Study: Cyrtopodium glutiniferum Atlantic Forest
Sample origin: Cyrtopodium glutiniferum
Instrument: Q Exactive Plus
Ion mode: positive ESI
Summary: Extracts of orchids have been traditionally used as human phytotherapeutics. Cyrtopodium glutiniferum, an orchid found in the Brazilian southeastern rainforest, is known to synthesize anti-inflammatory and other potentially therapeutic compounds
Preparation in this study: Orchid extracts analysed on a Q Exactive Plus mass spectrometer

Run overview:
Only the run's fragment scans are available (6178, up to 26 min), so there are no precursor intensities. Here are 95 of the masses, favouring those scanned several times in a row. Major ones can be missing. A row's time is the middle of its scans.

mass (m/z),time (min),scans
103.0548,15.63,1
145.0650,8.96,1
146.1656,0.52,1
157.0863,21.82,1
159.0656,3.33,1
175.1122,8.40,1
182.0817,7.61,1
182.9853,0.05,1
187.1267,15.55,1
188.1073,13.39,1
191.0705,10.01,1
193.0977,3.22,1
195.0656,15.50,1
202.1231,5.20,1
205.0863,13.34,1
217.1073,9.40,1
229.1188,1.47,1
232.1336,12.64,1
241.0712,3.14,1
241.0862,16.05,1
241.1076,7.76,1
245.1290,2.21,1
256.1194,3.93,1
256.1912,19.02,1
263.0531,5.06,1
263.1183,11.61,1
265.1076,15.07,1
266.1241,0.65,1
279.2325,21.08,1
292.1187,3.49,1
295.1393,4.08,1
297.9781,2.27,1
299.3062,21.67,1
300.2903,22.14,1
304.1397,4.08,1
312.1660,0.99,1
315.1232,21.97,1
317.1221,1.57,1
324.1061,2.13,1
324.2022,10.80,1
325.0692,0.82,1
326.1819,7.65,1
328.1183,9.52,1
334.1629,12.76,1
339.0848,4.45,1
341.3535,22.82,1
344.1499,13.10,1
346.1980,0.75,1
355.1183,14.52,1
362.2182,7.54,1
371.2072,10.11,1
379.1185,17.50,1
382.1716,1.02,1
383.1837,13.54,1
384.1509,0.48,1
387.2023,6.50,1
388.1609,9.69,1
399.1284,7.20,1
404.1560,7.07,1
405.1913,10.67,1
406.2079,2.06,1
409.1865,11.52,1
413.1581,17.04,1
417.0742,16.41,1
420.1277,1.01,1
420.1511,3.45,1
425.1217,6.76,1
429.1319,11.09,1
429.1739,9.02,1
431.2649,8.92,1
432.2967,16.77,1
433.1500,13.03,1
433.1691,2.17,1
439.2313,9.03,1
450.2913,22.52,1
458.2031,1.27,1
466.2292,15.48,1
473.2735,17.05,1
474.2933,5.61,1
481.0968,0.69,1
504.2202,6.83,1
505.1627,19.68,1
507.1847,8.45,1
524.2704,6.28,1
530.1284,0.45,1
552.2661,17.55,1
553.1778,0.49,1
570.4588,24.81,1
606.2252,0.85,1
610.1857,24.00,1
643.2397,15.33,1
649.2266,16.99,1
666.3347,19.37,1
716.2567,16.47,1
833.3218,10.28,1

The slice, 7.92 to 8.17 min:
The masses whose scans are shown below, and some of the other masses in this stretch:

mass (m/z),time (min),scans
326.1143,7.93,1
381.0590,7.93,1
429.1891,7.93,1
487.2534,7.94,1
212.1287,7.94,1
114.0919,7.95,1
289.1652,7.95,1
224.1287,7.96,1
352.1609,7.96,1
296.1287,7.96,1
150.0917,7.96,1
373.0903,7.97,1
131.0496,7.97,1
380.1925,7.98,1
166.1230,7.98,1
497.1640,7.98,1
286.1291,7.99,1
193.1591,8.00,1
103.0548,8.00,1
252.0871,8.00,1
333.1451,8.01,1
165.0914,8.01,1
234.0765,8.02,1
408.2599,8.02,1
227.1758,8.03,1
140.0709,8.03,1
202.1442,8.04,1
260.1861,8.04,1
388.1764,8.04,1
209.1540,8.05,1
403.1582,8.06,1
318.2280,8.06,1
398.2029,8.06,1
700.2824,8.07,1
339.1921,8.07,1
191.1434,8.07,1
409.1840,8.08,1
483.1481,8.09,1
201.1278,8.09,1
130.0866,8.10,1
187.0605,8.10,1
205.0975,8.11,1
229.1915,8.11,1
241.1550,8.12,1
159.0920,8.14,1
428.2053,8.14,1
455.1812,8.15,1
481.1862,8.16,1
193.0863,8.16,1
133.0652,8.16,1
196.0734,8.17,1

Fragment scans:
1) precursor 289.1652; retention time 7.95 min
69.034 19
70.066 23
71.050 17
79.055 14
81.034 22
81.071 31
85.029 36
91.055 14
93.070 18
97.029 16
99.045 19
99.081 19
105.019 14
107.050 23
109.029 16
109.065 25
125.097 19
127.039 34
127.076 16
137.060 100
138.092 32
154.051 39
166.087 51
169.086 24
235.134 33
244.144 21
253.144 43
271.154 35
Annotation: Precursor loses 2 H2O to 253.144, CH3NO to 244.144, 3 H2O to 235.134. Small ions: 138.092 C8H12NO+, 127.076 C7H11O2+, 127.039 C6H7O3+, 125.097 C8H13O+, 109.065 C7H9O+, 105.019 C3H5O4+, 99.081 C6H11O+, 99.045 C5H7O2+, 97.029 C5H5O2+, 93.070 C7H9+, 85.029 C4H5O2+, 81.071 C6H9+, 81.034 C5H5O+, 79.055 C6H7+, 71.050 C4H7O+, 69.034 C4H5O+.

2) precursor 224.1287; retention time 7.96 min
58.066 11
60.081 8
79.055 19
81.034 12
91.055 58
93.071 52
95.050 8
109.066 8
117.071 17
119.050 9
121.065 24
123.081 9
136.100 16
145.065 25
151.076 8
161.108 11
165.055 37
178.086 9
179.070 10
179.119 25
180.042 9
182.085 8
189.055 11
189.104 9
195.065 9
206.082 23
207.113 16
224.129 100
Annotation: Ion formula C12H18NO3+; adduct and structure open. Possibly formed in the source. Confidence 0.95.
Assigned peaks:
- 224.129: C12H18NO3+ (precursor)
- 179.070: C10H11O3+ (C2H7N lost)
- 165.055: C9H9O3+ (C3H9N lost)
- 151.076: C9H11O2+ (C3H7NO lost)
- 145.065: C10H9O+
- 123.081: C8H11O+
- 121.065: C8H9O+
- 119.050: C8H7O+
- 117.071: C9H9+
- 109.066: C7H9O+
- 95.050: C6H7O+
- 93.071: C7H9+
- 91.055: C7H7+
- 81.034: C5H5O+
- 79.055: C6H7+
- 60.081: C3H10N+
- 58.066: C3H8N+

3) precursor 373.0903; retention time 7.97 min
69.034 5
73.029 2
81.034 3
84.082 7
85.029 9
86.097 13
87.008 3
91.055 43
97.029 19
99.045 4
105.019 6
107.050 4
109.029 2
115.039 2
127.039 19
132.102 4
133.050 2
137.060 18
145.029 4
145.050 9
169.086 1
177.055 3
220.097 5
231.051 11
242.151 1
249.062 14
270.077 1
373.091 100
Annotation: Small ions: 132.102 C6H14NO2+, 127.039 C6H7O3+, 107.050 C7H7O+, 105.019 C3H5O4+, 99.045 C5H7O2+, 97.029 C5H5O2+, 91.055 C7H7+, 87.008 C3H3O3+, 86.097 C5H12N+, 85.029 C4H5O2+, 84.082 C5H10N+, 81.034 C5H5O+, 69.034 C4H5O+.

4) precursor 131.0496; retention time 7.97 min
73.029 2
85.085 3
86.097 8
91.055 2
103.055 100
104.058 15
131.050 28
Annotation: Ion formula C9H7O+; adduct and structure open. A better scan would help confirm this. Confidence 0.94.
Assigned peaks:
- 131.050: C9H7O+ (precursor)
- 103.055: C8H7+ (CO lost)

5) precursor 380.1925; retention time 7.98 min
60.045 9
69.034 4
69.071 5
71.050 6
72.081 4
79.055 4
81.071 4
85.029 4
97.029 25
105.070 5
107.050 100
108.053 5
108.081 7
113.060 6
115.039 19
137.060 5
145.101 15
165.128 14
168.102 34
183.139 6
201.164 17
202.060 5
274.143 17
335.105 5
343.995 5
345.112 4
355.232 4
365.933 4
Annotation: Small ions: 165.128 C11H17O+, 115.039 C5H7O3+, 113.060 C6H9O2+, 108.081 C7H10N+, 107.050 C7H7O+, 105.070 C8H9+, 97.029 C5H5O2+, 71.050 C4H7O+, 60.045 C2H6NO+.

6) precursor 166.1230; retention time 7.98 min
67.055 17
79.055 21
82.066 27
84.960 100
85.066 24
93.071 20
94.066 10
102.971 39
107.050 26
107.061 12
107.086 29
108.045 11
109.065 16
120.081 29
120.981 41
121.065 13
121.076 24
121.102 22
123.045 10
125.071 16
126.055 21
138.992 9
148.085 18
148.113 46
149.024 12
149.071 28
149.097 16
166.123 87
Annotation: Ion formula C10H16NO+; adduct and structure open. Confidence 0.96.
Assigned peaks:
- 166.123: C10H16NO+ (precursor)
- 149.097: C10H13O+ (NH3 lost)
- 148.113: C10H14N+ (H2O lost)
- 121.102: C9H13+ (CH3NO lost)
- 121.065: C8H9O+ (C2H7N lost)
- 120.081: C8H10N+ (C2H6O lost)
- 109.065: C7H9O+ (C3H7N lost)
- 108.045: C6H6NO+ (C4H10 lost)
- 107.086: C8H11+ (C2H5NO lost)
- 107.050: C7H7O+ (C3H9N lost)
- 94.066: C6H8N+ (C4H8O lost)
- 93.071: C7H9+ (C3H7NO lost)
- 85.066: C5H9O+ (C5H7N lost)
- 82.066: C5H8N+ (C5H8O lost)
- 79.055: C6H7+ (C4H9NO lost)
- 67.055: C5H7+ (C5H9NO lost)

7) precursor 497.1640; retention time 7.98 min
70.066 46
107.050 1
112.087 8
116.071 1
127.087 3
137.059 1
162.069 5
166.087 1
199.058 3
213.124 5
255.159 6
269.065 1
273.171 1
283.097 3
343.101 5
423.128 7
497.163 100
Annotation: Small ions: 127.087 C6H11N2O+, 112.087 C5H10N3+, 70.066 C4H8N+.

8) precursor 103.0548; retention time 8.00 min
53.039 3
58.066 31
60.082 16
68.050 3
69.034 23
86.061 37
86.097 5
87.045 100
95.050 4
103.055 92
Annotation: Ion formula C8H7+; adduct and structure open. Possibly formed in the source. Some main peaks are unassigned, so the spectrum may be mixed.

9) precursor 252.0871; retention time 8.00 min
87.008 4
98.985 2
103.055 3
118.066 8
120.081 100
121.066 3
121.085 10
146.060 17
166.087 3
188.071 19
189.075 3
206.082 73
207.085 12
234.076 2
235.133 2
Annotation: Likely n-carboxyacetyl-d-phenylalanine, O=C(O)CC(=O)NC(Cc1ccccc1)C(=O)O (C12H13NO5, [M+H]+). Confidence 0.74. Class: Carboxylic acids and derivatives.
Ranked candidates for C12H13NO5 [M+H]+:
- n-carboxyacetyl-d-phenylalanine, O=C(O)CC(=O)NC(Cc1ccccc1)C(=O)O 74%
- other 26%
Assigned peaks:
- 206.082: C11H12NO3+ (CH2O2 lost)
- 188.071: C11H10NO2+ (CH2O2 + H2O lost)
- 146.060: C9H8NO+
- 120.081: C8H10N+ phenylalanine immonium
- 118.066: C8H8N+

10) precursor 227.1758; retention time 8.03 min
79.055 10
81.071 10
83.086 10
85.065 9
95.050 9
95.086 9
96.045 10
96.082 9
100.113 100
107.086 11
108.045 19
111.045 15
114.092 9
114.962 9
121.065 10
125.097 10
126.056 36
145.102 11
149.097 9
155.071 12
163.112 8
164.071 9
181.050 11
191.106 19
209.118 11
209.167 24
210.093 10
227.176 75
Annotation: Best ion formula, uncertain: C12H23N2O2+. Confidence 0.84.
Assigned peaks:
- 227.176: C12H23N2O2+ (precursor)
- 209.167: C12H21N2O+ (H2O lost)
- 163.112: C11H15O+
- 149.097: C10H13O+
- 145.102: C11H13+
- 126.056: C6H8NO2+
- 125.097: C8H13O+
- 121.065: C8H9O+
- 114.092: C6H12NO+
- 111.045: C6H7O2+
- 108.045: C6H6NO+
- 107.086: C8H11+
- 100.113: C6H14N+
- 96.082: C6H10N+
- 96.045: C5H6NO+
- 95.086: C7H11+
- 95.050: C6H7O+
- 85.065: C5H9O+
- 83.086: C6H11+
- 81.071: C6H9+
- 79.055: C6H7+

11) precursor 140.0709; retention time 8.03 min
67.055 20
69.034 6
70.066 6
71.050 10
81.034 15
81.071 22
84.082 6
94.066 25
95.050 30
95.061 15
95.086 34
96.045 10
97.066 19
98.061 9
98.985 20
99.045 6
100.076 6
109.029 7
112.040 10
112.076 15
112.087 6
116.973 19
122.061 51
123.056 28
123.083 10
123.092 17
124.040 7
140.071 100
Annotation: Ion formula C7H10NO2+; adduct and structure open. Confidence 0.99.
Assigned peaks:
- 140.071: C7H10NO2+ (precursor)
- 124.040: C6H6NO2+ (CH4 lost)
- 122.061: C7H8NO+ (H2O lost)
- 112.076: C6H10NO+ (CO lost)
- 112.040: C5H6NO2+ (C2H4 lost)
- 109.029: C6H5O2+ (CH5N lost)
- 99.045: C5H7O2+ (C2H3N lost)
- 98.061: C5H8NO+ (C2H2O lost)
- 97.066: C6H9O+ (HNCO lost)
- 96.045: C5H6NO+ (C2H4O lost)
- 95.050: C6H7O+ (CH3NO lost)
- 94.066: C6H8N+ (CH2O2 lost)
- 84.082: C5H10N+ (C2O2 lost)
- 81.071: C6H9+ (CHNO2 lost)
- 81.034: C5H5O+ (C2H5NO lost)
- 71.050: C4H7O+ (C3H3NO lost)
- 70.066: C4H8N+ (C3H2O2 lost)
- 69.034: C4H5O+ (C3H5NO lost)
- 67.055: C5H7+ (C2H3NO2 lost)

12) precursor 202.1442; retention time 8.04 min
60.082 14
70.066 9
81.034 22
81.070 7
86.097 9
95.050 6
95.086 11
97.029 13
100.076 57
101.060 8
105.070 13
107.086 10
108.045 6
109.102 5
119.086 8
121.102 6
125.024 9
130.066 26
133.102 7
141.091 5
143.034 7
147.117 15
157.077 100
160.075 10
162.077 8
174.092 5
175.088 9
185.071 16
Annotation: Best ion formula, uncertain: C10H20NO3+.

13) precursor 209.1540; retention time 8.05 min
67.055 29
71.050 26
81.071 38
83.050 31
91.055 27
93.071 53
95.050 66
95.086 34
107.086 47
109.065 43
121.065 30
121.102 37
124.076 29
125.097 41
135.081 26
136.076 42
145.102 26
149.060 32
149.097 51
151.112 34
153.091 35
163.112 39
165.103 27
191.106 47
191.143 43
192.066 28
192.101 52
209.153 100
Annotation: Ion C13H21O2+, likely [M+H]+ of C13H20O2; structure open. Confidence 0.92.
Assigned peaks:
- 209.153: C13H21O2+ (precursor)
- 191.143: C13H19O+ (H2O lost)
- 163.112: C11H15O+ (C2H6O lost)
- 153.091: C9H13O2+ (C4H8 lost)
- 151.112: C10H15O+ (C3H6O lost)
- 149.097: C10H13O+ (C3H8O lost)
- 145.102: C11H13+
- 135.081: C9H11O+ (C4H10O lost)
- 125.097: C8H13O+ (C5H8O lost)
- 121.102: C9H13+ (C4H8O2 lost)
- 121.065: C8H9O+ (C5H12O lost)
- 109.065: C7H9O+
- 107.086: C8H11+
- 95.086: C7H11+
- 95.050: C6H7O+
- 93.071: C7H9+
- 91.055: C7H7+
- 83.050: C5H7O+
- 81.071: C6H9+
- 71.050: C4H7O+
- 67.055: C5H7+

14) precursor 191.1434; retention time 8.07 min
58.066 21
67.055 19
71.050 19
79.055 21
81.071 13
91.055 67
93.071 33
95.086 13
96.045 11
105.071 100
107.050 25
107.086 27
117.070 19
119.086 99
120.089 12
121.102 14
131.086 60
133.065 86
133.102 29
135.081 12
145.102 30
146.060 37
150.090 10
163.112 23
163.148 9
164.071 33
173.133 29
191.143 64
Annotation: Ion formula C13H19O+; adduct and structure open. Confidence 1.00.
Assigned peaks:
- 191.143: C13H19O+ (precursor)
- 173.133: C13H17+ (H2O lost)
- 163.148: C12H19+ (CO lost)
- 163.112: C11H15O+ (C2H4 lost)
- 145.102: C11H13+ (C2H6O lost)
- 135.081: C9H11O+ (C4H8 lost)
- 133.102: C10H13+ (C3H6O lost)
- 133.065: C9H9O+ (C4H10 lost)
- 131.086: C10H11+ (C3H8O lost)
- 121.102: C9H13+ (C4H6O lost)
- 119.086: C9H11+ (C4H8O lost)
- 117.070: C9H9+ (C4H10O lost)
- 107.086: C8H11+ (C5H8O lost)
- 107.050: C7H7O+ (C6H12 lost)
- 105.071: C8H9+ (C5H10O lost)
- 95.086: C7H11+ (C6H8O lost)
- 93.071: C7H9+ (C6H10O lost)
- 91.055: C7H7+
- 81.071: C6H9+
- 79.055: C6H7+
- 71.050: C4H7O+
- 67.055: C5H7+

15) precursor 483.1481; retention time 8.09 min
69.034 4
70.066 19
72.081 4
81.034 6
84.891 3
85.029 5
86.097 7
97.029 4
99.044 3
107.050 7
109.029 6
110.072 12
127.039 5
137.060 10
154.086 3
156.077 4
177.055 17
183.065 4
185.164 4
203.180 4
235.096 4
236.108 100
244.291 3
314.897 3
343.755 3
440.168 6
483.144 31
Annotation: Small ions: 137.060 C8H9O2+, 127.039 C6H7O3+, 110.072 C5H8N3+, 109.029 C6H5O2+, 107.050 C7H7O+, 86.097 C5H12N+, 85.029 C4H5O2+, 81.034 C5H5O+, 70.066 C4H8N+.

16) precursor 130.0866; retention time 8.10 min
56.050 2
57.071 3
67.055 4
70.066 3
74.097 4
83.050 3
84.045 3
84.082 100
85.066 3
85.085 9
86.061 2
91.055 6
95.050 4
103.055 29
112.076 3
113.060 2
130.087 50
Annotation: Ion C6H12NO2+, likely [M+H]+ of C6H11NO2; structure open. Confidence 0.91.
Assigned peaks:
- 130.087: C6H12NO2+ (precursor)
- 95.050: C6H7O+ (H2O + NH3 lost)
- 84.082: C5H10N+ (CH2O2 lost)
- 74.097: C4H12N+ (C2O2 lost)
- 67.055: C5H7+ (CH5NO2 lost)

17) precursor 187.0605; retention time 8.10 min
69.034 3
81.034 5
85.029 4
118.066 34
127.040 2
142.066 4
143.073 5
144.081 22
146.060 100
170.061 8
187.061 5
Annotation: Ion formula C8H11O5+; adduct and structure open. A better scan would help confirm this. Some main peaks are unassigned, so the spectrum may be mixed.

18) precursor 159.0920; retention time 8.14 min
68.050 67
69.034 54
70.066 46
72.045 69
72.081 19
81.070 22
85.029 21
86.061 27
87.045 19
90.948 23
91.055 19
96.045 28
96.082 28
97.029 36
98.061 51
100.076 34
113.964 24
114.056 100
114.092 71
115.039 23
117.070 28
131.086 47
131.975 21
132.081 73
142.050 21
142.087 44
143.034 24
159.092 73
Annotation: Ion formula C10H11N2+; adduct and structure open. A better scan would help confirm this. Some main peaks are unassigned, so the spectrum may be mixed.

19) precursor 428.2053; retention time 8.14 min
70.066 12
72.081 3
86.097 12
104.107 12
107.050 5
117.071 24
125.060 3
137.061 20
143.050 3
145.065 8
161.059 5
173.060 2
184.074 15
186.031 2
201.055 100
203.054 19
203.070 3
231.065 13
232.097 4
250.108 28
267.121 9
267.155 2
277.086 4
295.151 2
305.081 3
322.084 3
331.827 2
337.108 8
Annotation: Likely the lipid LPC 9:1;O2 (C17H34NO9P, [M+H]+). A better scan would help confirm this. Confidence 0.77.
Assigned peaks:
- 231.065: C6H16O7P+
- 201.055: C12H9O3+
- 184.074: C5H15NO4P+
- 145.065: C10H9O+
- 137.061: C8H9O2+
- 117.071: C9H9+
- 107.050: C7H7O+
- 104.107: C5H14NO+
- 86.097: C5H12N+
- 70.066: C4H8N+

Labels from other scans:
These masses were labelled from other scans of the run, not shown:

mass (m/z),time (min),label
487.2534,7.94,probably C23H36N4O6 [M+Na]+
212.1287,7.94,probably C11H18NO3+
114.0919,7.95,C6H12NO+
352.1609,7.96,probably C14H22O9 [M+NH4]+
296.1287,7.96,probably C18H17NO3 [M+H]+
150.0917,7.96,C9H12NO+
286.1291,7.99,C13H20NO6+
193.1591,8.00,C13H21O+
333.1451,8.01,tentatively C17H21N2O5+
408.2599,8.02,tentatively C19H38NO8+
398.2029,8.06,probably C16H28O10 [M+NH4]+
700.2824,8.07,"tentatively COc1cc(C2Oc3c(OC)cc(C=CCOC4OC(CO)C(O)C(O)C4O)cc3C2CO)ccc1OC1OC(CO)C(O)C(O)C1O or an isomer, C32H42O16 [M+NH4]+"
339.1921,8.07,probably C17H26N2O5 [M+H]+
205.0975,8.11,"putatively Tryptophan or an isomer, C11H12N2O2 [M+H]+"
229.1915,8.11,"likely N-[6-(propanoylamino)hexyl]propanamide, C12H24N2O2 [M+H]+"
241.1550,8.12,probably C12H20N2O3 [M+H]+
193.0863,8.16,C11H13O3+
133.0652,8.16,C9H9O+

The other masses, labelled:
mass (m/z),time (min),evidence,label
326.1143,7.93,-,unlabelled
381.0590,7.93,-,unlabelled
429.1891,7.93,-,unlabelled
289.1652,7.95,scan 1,unlabelled
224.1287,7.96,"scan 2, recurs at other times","C12H18NO3+ (perhaps background, or a peak's tail)"
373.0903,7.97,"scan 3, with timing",probably [M+K]+ of the molecule that gives 352.1609 (C14H22O9)
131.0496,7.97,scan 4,probably C9H7O+
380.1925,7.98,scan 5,unlabelled
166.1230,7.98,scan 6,C10H16NO+
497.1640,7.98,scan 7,unlabelled
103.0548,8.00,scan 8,probably C8H7+ (the spectrum may be mixed)
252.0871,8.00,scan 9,"likely n-carboxyacetyl-d-phenylalanine, C12H13NO5 [M+H]+"
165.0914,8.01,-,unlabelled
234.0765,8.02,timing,probably [M+H-H2O]+ of the molecule that gives 252.0871 (likely n-carboxyacetyl-d-phenylalanine)
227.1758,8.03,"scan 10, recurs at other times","tentatively C12H23N2O2+ (perhaps background, or a peak's tail)"
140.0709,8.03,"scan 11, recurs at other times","C7H10NO2+ (perhaps background, or a peak's tail)"
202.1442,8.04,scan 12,tentatively C10H20NO3+
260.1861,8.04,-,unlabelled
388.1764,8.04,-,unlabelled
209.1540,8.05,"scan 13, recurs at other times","probably C13H20O2 [M+H]+ (perhaps background, or a peak's tail)"
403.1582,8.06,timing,probably [M+Na]+ of the molecule that gives 398.2029 (C16H28O10)
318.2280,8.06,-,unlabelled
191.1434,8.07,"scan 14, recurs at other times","C13H19O+ (perhaps background, or a peak's tail)"
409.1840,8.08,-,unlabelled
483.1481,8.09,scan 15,unlabelled
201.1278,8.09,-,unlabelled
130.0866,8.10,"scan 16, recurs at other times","probably C6H11NO2 [M+H]+ (perhaps background, or a peak's tail)"
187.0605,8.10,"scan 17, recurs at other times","probably C8H11O5+ (the spectrum may be mixed) (perhaps background, or a peak's tail)"
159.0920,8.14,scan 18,probably C10H11N2+ (the spectrum may be mixed)
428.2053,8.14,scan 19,"likely LPC 9:1;O2, C17H34NO9P [M+H]+"
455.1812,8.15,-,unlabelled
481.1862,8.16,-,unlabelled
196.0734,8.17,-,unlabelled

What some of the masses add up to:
- At 7.96 min, 2 masses probably come from one molecule, C14H22O9: 352.1609 [M+NH4]+ and 373.0903 [M+K]+.
- At 8.00 min, 2 masses probably come from one molecule, likely n-carboxyacetyl-d-phenylalanine (C12H13NO5): 252.0871 [M+H]+ and 234.0765 [M+H-H2O]+.
- At 8.06 min, 2 masses probably come from one molecule, C16H28O10: 398.2029 [M+NH4]+ and 403.1582 [M+Na]+.